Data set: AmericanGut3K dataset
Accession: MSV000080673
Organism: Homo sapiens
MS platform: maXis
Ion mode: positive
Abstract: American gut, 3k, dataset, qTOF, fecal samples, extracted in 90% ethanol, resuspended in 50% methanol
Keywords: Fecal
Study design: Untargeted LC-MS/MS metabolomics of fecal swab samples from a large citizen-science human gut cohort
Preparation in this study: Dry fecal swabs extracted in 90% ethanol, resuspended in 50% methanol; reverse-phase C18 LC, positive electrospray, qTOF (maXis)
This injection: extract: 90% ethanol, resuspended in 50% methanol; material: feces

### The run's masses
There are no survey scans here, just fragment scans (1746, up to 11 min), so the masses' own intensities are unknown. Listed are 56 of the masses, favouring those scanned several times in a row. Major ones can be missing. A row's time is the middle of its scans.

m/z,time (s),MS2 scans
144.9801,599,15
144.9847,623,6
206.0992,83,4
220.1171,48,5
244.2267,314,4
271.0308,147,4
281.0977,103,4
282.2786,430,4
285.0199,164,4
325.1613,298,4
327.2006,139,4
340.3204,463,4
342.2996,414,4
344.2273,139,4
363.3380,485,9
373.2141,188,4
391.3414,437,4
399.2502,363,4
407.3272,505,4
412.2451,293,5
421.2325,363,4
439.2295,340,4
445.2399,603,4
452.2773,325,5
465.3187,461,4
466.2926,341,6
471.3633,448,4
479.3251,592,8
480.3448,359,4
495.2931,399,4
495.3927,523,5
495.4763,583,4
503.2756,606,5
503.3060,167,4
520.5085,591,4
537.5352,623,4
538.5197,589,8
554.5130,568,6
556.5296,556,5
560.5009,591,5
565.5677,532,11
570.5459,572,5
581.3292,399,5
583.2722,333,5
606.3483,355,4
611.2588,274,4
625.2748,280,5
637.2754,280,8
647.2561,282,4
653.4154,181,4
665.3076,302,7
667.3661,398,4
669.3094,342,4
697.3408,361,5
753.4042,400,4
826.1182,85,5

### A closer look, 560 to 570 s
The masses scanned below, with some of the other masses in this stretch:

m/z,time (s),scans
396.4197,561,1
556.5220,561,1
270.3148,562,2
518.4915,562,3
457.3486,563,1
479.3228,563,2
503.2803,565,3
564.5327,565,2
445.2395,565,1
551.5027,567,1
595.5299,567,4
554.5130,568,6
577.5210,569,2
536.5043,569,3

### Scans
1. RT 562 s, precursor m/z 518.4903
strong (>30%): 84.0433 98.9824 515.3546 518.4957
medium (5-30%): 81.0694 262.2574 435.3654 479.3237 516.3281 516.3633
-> Low-mass fragments fit 84.0433 C4H6NO+, 81.0694 C6H9+. Formula: undetermined. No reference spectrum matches.

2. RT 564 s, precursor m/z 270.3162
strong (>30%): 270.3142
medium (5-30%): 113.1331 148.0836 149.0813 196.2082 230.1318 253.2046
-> Ion formula C18H40N+; adduct and structure open. This scan alone may not settle the call.

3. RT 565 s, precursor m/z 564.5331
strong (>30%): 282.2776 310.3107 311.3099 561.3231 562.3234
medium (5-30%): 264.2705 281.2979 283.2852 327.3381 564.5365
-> Probably Cer 36:2;O2, C36H69NO3, as [M+H]+.

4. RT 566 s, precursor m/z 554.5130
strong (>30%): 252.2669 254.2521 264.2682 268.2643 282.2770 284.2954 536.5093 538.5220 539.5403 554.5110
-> Likely formula C34H67NO4 ([M+H]+, ion C34H68NO4+).

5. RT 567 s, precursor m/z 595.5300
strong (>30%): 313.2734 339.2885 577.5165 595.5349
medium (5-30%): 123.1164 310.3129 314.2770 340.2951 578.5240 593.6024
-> Ion formula C37H71O5+; adduct and structure open. This scan alone may not settle the call.

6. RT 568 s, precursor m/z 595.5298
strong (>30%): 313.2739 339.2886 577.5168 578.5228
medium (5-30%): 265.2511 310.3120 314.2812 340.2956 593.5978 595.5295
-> Ion formula C37H71O5+; adduct and structure open. This scan alone may not settle the call.

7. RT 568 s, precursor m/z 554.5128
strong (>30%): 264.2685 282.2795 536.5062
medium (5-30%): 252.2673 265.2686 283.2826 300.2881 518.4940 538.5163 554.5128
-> Ion formula C34H68NO4+; adduct and structure open. This scan alone may not settle the call.

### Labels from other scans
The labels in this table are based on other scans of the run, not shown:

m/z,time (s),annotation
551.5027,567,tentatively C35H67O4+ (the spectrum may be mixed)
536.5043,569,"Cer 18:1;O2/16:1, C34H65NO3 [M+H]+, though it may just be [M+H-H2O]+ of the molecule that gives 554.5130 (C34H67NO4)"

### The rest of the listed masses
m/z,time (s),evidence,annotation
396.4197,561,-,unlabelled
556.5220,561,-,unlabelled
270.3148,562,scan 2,probably C18H40N+
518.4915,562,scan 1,unlabelled
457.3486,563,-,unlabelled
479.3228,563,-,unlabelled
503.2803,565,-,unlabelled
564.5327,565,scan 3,"likely Cer 36:2;O2, C36H69NO3 [M+H]+"
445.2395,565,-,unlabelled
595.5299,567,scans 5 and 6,probably C37H71O5+
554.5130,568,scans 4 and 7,probably C34H67NO4 [M+H]+
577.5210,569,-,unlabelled